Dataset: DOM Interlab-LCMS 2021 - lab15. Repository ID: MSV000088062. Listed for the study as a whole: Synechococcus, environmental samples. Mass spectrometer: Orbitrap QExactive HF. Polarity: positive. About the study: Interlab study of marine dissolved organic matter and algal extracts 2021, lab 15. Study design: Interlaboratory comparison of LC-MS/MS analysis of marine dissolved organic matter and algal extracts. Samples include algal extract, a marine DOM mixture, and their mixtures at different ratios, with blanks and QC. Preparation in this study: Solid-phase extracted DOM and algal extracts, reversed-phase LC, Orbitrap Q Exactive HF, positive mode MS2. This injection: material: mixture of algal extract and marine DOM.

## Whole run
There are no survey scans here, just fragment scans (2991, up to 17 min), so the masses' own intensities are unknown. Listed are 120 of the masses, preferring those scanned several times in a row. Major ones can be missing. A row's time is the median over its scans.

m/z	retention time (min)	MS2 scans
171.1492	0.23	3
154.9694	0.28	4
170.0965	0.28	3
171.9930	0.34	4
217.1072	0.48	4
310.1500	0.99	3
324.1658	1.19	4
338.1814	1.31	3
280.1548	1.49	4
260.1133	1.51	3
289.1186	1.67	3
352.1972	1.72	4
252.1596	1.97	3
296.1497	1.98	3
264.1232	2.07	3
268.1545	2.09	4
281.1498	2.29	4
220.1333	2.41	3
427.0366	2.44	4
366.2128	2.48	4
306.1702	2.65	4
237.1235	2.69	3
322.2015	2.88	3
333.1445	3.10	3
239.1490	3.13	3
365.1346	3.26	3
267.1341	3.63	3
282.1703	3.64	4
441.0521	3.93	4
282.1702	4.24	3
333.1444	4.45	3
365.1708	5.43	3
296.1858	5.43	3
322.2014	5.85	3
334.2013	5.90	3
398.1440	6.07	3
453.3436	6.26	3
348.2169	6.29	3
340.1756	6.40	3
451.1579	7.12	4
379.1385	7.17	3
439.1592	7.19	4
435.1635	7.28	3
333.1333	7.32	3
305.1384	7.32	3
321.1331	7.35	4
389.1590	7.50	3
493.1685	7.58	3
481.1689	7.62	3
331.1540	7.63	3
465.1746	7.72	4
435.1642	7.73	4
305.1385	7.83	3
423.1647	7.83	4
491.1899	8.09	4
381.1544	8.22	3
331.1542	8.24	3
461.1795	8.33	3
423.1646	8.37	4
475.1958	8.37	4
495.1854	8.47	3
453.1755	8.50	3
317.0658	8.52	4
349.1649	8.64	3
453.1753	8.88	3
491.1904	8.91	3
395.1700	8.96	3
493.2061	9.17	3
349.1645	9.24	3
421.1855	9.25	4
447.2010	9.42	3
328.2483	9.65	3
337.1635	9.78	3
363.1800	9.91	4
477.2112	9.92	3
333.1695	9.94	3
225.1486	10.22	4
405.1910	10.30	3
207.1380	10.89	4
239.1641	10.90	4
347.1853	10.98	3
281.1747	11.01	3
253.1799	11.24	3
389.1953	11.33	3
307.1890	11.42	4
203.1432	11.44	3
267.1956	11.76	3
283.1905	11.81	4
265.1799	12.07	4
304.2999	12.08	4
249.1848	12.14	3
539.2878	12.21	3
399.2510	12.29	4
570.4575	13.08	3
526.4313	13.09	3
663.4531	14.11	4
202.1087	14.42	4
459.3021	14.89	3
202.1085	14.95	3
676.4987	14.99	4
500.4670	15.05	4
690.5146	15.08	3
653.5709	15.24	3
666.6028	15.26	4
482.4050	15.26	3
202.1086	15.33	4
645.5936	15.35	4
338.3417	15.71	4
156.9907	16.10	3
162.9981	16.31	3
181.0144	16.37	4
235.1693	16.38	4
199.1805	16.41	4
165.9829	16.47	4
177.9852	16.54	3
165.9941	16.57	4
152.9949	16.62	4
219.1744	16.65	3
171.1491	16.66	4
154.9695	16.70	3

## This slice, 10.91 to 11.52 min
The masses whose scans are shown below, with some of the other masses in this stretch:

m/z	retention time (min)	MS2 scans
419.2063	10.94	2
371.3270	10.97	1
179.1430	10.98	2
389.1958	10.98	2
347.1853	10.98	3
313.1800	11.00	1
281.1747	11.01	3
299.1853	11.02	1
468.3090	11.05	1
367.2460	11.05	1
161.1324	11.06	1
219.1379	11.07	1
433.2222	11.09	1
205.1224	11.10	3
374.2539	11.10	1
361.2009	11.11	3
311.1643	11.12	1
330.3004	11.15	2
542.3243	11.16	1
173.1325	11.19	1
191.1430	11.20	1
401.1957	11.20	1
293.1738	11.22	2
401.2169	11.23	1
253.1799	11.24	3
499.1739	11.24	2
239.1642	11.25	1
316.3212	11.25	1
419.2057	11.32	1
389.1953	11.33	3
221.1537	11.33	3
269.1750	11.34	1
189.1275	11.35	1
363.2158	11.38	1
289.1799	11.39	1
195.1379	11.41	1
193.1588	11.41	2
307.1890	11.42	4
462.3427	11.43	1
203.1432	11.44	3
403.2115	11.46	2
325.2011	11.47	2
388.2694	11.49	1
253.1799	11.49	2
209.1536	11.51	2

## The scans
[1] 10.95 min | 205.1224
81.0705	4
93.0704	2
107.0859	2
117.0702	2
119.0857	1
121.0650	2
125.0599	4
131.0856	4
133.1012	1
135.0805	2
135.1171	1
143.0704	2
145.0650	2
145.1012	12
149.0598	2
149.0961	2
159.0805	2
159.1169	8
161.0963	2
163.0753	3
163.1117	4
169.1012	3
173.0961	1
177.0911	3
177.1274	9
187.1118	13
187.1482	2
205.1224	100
Ion formula C13H17O2+; adduct and structure open. (p = 1.00).
Fragment ions: 205.1224 C13H17O2+ (precursor); 187.1118 C13H15O+; 177.1274 C12H17O+; 177.0911 C11H13O2+; 173.0961 C12H13O+; 169.1012 C13H13+; 163.1117 C11H15O+; 163.0753 C10H11O2+; 161.0963 C11H13O+; 159.1169 C12H15+; 159.0805 C11H11O+; 149.0961 C10H13O+; 149.0598 C9H9O2+; 145.1012 C11H13+; 145.0650 C10H9O+; 135.1171 C10H15+; 135.0805 C9H11O+; 133.1012 C10H13+; 131.0856 C10H11+; 125.0599 C7H9O2+; 121.0650 C8H9O+; 119.0857 C9H11+; 117.0702 C9H9+; 107.0859 C8H11+; 93.0704 C7H9+; 81.0705 C6H9+

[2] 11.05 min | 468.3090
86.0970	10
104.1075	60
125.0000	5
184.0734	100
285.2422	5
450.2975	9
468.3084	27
Level 3: LPC 14:0 | C22H46NO7P | [M+H]+.
Fragment ions: 468.3084 C22H47NO7P+ (precursor); 184.0734 C5H15NO4P+; 125.0000 C2H6O4P+; 104.1075 C5H14NO+; 86.0970 C5H12N+

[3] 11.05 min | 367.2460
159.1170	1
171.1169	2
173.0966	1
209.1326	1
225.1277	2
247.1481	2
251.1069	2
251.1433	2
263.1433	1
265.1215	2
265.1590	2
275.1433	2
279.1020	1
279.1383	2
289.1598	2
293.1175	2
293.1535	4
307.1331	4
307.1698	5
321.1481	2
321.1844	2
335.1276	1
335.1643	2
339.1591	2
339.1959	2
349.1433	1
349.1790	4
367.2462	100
Low-mass fragments fit 171.1169 C13H15+, 159.1170 C12H15+.

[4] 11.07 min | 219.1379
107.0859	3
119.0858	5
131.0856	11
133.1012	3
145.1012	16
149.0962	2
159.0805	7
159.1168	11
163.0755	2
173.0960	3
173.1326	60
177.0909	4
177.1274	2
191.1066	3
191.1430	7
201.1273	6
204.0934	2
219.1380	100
Ion formula C14H19O2+; adduct and structure open. (p = 1.00).
Fragment ions: 219.1380 C14H19O2+ (precursor); 201.1273 C14H17O+; 191.1430 C13H19O+; 191.1066 C12H15O2+; 177.1274 C12H17O+; 177.0909 C11H13O2+; 173.1326 C13H17+; 173.0960 C12H13O+; 163.0755 C10H11O2+; 159.1168 C12H15+; 159.0805 C11H11O+; 149.0962 C10H13O+; 145.1012 C11H13+; 133.1012 C10H13+; 131.0856 C10H11+; 119.0858 C9H11+; 107.0859 C8H11+

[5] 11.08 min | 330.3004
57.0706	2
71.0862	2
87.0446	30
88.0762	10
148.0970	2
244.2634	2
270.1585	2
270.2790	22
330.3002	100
Ion formula C19H40NO3+; adduct and structure open. (p = 0.98).
Ranked candidates for C19H39NO3 [M+H]+: CCCCCCCCCCCCCN(CCO)CCOC(C)=O (in silico): 0.14; other: 0.86
Fragment ions: 330.3002 C19H40NO3+ (precursor); 270.2790 C17H36NO+; 244.2634 C15H34NO+; 148.0970 C6H14NO3+; 88.0762 C4H10NO+; 87.0446 C4H7O2+; 71.0862 C5H11+; 57.0706 C4H9+

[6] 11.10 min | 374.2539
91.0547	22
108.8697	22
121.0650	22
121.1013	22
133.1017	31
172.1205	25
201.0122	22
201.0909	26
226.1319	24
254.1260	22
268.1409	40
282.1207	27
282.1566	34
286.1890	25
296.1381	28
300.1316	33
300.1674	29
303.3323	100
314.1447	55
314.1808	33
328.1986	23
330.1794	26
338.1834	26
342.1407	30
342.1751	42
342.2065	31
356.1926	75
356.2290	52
Low-mass fragments fit 133.1017 C10H13+, 121.1013 C9H13+, 121.0650 C8H9O+, 91.0547 C7H7+. Commonly read as 91.0547 (benzyl or tropylium), though other structures fit.

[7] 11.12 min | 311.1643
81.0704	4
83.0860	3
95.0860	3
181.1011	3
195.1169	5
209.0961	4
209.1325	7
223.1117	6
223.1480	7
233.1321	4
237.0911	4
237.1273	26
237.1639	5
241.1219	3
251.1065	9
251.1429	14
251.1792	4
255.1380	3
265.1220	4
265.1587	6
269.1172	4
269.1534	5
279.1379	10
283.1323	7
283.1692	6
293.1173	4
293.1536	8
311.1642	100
Ion formula C20H23O3+; adduct and structure open. (p = 1.00).
Fragment ions: 311.1642 C20H23O3+ (precursor); 293.1536 C20H21O2+; 283.1692 C19H23O2+; 279.1379 C19H19O2+; 269.1534 C18H21O2+; 269.1172 C17H17O3+; 265.1587 C19H21O+; 255.1380 C17H19O2+; 251.1429 C18H19O+; 251.1065 C17H15O2+; 237.1639 C18H21+; 237.1273 C17H17O+; 237.0911 C16H13O2+; 223.1480 C17H19+; 223.1117 C16H15O+; 209.1325 C16H17+; 209.0961 C15H13O+; 195.1169 C15H15+; 181.1011 C14H13+; 95.0860 C7H11+; 83.0860 C6H11+; 81.0704 C6H9+

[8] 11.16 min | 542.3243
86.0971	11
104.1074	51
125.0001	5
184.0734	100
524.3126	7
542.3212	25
Lipid: LPC 20:5 (C28H48NO7P, [M+H]+).
Fragment ions: 542.3212 C28H49NO7P+ (precursor); 184.0734 C5H15NO4P+; 125.0001 C2H6O4P+; 104.1074 C5H14NO+; 86.0971 C5H12N+

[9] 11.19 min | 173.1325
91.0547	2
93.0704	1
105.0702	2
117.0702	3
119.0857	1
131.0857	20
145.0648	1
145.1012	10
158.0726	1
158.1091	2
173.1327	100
Ion formula C13H17+; adduct and structure open. (p = 0.99).
Fragment ions: 173.1327 C13H17+ (precursor); 145.1012 C11H13+; 131.0857 C10H11+; 119.0857 C9H11+; 117.0702 C9H9+; 105.0702 C8H9+; 93.0704 C7H9+; 91.0547 C7H7+

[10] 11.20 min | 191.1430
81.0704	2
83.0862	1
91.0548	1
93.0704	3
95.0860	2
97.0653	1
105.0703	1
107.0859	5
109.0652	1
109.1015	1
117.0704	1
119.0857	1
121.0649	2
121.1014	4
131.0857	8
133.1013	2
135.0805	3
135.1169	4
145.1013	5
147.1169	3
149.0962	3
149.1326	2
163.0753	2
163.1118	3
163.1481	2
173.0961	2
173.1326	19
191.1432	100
Ion formula C13H19O+; adduct and structure open. (p = 1.00).
Fragment ions: 191.1432 C13H19O+ (precursor); 173.1326 C13H17+; 163.1481 C12H19+; 163.1118 C11H15O+; 149.1326 C11H17+; 149.0962 C10H13O+; 147.1169 C11H15+; 145.1013 C11H13+; 135.1169 C10H15+; 135.0805 C9H11O+; 133.1013 C10H13+; 131.0857 C10H11+; 121.1014 C9H13+; 121.0649 C8H9O+; 119.0857 C9H11+; 117.0704 C9H9+; 109.1015 C8H13+; 109.0652 C7H9O+; 107.0859 C8H11+; 105.0703 C8H9+; 97.0653 C6H9O+; 95.0860 C7H11+; 93.0704 C7H9+; 91.0548 C7H7+; 83.0862 C6H11+; 81.0704 C6H9+

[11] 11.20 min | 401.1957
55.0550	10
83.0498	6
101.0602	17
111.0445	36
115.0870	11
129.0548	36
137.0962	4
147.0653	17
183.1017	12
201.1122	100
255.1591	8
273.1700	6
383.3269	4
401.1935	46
Ion formula C21H30NaO6+; adduct and structure open. (p = 0.91).
Fragment ions: 401.1935 C21H30NaO6+ (precursor); 273.1700 C14H25O5+; 255.1591 C14H23O4+; 201.1122 C10H17O4+; 183.1017 C10H15O3+; 147.0653 C6H11O4+; 137.0962 C9H13O+; 129.0548 C6H9O3+; 111.0445 C6H7O2+; 101.0602 C5H9O2+; 83.0498 C5H7O+; 55.0550 C4H7+

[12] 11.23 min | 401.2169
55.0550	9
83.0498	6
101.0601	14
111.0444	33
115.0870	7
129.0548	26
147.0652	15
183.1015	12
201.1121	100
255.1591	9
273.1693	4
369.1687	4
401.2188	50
Best ion formula, uncertain: C20H33O8+. (p = 0.82).
Fragment ions: 401.2188 C20H33O8+ (precursor); 255.1591 C14H23O4+; 201.1121 C10H17O4+; 183.1015 C10H15O3+; 147.0652 C6H11O4+; 129.0548 C6H9O3+; 111.0444 C6H7O2+; 101.0601 C5H9O2+; 83.0498 C5H7O+; 55.0550 C4H7+

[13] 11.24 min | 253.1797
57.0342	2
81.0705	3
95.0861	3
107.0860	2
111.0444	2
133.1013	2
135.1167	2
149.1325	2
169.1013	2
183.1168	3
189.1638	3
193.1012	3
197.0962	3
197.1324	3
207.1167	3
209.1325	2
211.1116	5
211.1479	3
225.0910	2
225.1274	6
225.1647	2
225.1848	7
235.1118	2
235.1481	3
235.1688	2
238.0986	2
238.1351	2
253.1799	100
Ion formula C15H25O3+; adduct and structure open.

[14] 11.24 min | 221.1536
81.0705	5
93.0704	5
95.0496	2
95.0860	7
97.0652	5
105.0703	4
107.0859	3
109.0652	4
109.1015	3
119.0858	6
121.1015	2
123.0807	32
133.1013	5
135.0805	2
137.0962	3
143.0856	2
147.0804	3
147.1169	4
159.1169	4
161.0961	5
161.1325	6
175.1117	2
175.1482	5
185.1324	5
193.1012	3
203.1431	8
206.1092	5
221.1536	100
Ion formula C14H21O2+; adduct and structure open. (p = 1.00).
Fragment ions: 221.1536 C14H21O2+ (precursor); 203.1431 C14H19O+; 185.1324 C14H17+; 175.1482 C13H19+; 175.1117 C12H15O+; 161.1325 C12H17+; 161.0961 C11H13O+; 159.1169 C12H15+; 147.1169 C11H15+; 147.0804 C10H11O+; 143.0856 C11H11+; 137.0962 C9H13O+; 135.0805 C9H11O+; 133.1013 C10H13+; 123.0807 C8H11O+; 121.1015 C9H13+; 119.0858 C9H11+; 109.1015 C8H13+; 109.0652 C7H9O+; 107.0859 C8H11+; 105.0703 C8H9+; 97.0652 C6H9O+; 95.0860 C7H11+; 95.0496 C6H7O+; 93.0704 C7H9+; 81.0705 C6H9+

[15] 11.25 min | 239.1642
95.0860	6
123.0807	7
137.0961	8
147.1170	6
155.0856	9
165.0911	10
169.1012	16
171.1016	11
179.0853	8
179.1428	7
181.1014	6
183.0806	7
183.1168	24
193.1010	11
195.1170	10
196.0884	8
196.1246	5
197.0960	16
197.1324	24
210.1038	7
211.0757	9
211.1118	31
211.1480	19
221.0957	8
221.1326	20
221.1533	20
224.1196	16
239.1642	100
Best ion formula, uncertain: C14H23O3+.

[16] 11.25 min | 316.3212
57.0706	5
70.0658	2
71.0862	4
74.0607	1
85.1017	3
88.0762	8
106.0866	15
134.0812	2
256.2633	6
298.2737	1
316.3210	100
Ion formula C19H42NO2+; adduct and structure open. (p = 1.00).
Fragment ions: 316.3210 C19H42NO2+ (precursor); 256.2633 C16H34NO+; 85.1017 C6H13+; 71.0862 C5H11+; 57.0706 C4H9+

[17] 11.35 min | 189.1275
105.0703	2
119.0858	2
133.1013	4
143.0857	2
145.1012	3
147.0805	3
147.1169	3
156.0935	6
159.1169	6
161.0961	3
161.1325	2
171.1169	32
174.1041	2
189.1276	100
Ion formula C13H17O+; adduct and structure open. (p = 1.00).
Fragment ions: 189.1276 C13H17O+ (precursor); 171.1169 C13H15+; 161.1325 C12H17+; 161.0961 C11H13O+; 159.1169 C12H15+; 156.0935 C12H12+•; 147.1169 C11H15+; 147.0805 C10H11O+; 145.1012 C11H13+; 143.0857 C11H11+; 133.1013 C10H13+; 119.0858 C9H11+; 105.0703 C8H9+

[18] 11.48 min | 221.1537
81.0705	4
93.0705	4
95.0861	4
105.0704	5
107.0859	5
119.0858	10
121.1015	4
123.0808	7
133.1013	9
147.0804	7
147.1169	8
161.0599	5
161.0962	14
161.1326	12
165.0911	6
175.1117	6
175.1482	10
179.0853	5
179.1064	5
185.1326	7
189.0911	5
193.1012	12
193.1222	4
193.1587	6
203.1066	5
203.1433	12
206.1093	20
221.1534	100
Ion formula C14H21O2+; adduct and structure open. (p = 1.00).
Fragment ions: 221.1534 C14H21O2+ (precursor); 203.1433 C14H19O+; 193.1587 C13H21O+; 193.1222 C12H17O2+; 185.1326 C14H17+; 179.1064 C11H15O2+; 175.1482 C13H19+; 175.1117 C12H15O+; 165.0911 C10H13O2+; 161.1326 C12H17+; 161.0962 C11H13O+; 147.1169 C11H15+; 147.0804 C10H11O+; 133.1013 C10H13+; 123.0808 C8H11O+; 121.1015 C9H13+; 119.0858 C9H11+; 107.0859 C8H11+; 105.0704 C8H9+; 95.0861 C7H11+; 93.0705 C7H9+; 81.0705 C6H9+

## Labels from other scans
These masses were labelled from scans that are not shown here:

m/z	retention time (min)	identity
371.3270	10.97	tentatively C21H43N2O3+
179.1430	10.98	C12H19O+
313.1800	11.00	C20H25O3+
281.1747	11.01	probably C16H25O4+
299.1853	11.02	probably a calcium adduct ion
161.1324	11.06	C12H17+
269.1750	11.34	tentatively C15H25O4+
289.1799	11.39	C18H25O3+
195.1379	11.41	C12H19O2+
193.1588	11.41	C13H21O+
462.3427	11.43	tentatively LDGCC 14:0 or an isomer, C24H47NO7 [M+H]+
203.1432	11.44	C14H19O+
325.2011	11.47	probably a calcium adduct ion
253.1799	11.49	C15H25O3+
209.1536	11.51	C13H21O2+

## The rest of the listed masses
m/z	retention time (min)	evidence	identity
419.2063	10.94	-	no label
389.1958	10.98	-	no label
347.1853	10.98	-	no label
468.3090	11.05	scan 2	LPC 14:0, C22H46NO7P [M+H]+
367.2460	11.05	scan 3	no label
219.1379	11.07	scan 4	C14H19O2+
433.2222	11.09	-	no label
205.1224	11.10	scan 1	C13H17O2+
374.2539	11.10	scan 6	no label
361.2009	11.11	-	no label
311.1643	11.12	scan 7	C20H23O3+
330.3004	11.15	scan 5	C19H40NO3+
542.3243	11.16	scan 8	LPC 20:5, C28H48NO7P [M+H]+
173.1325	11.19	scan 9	C13H17+
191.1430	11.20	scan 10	C13H19O+
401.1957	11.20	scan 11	C21H30NaO6+
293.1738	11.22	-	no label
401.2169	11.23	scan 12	tentatively C20H33O8+
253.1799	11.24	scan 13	probably C15H25O3+
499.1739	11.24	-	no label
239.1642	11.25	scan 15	tentatively C14H23O3+
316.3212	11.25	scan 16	C19H42NO2+
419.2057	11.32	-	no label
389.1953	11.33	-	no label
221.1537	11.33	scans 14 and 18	C14H21O2+
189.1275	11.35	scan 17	C13H17O+
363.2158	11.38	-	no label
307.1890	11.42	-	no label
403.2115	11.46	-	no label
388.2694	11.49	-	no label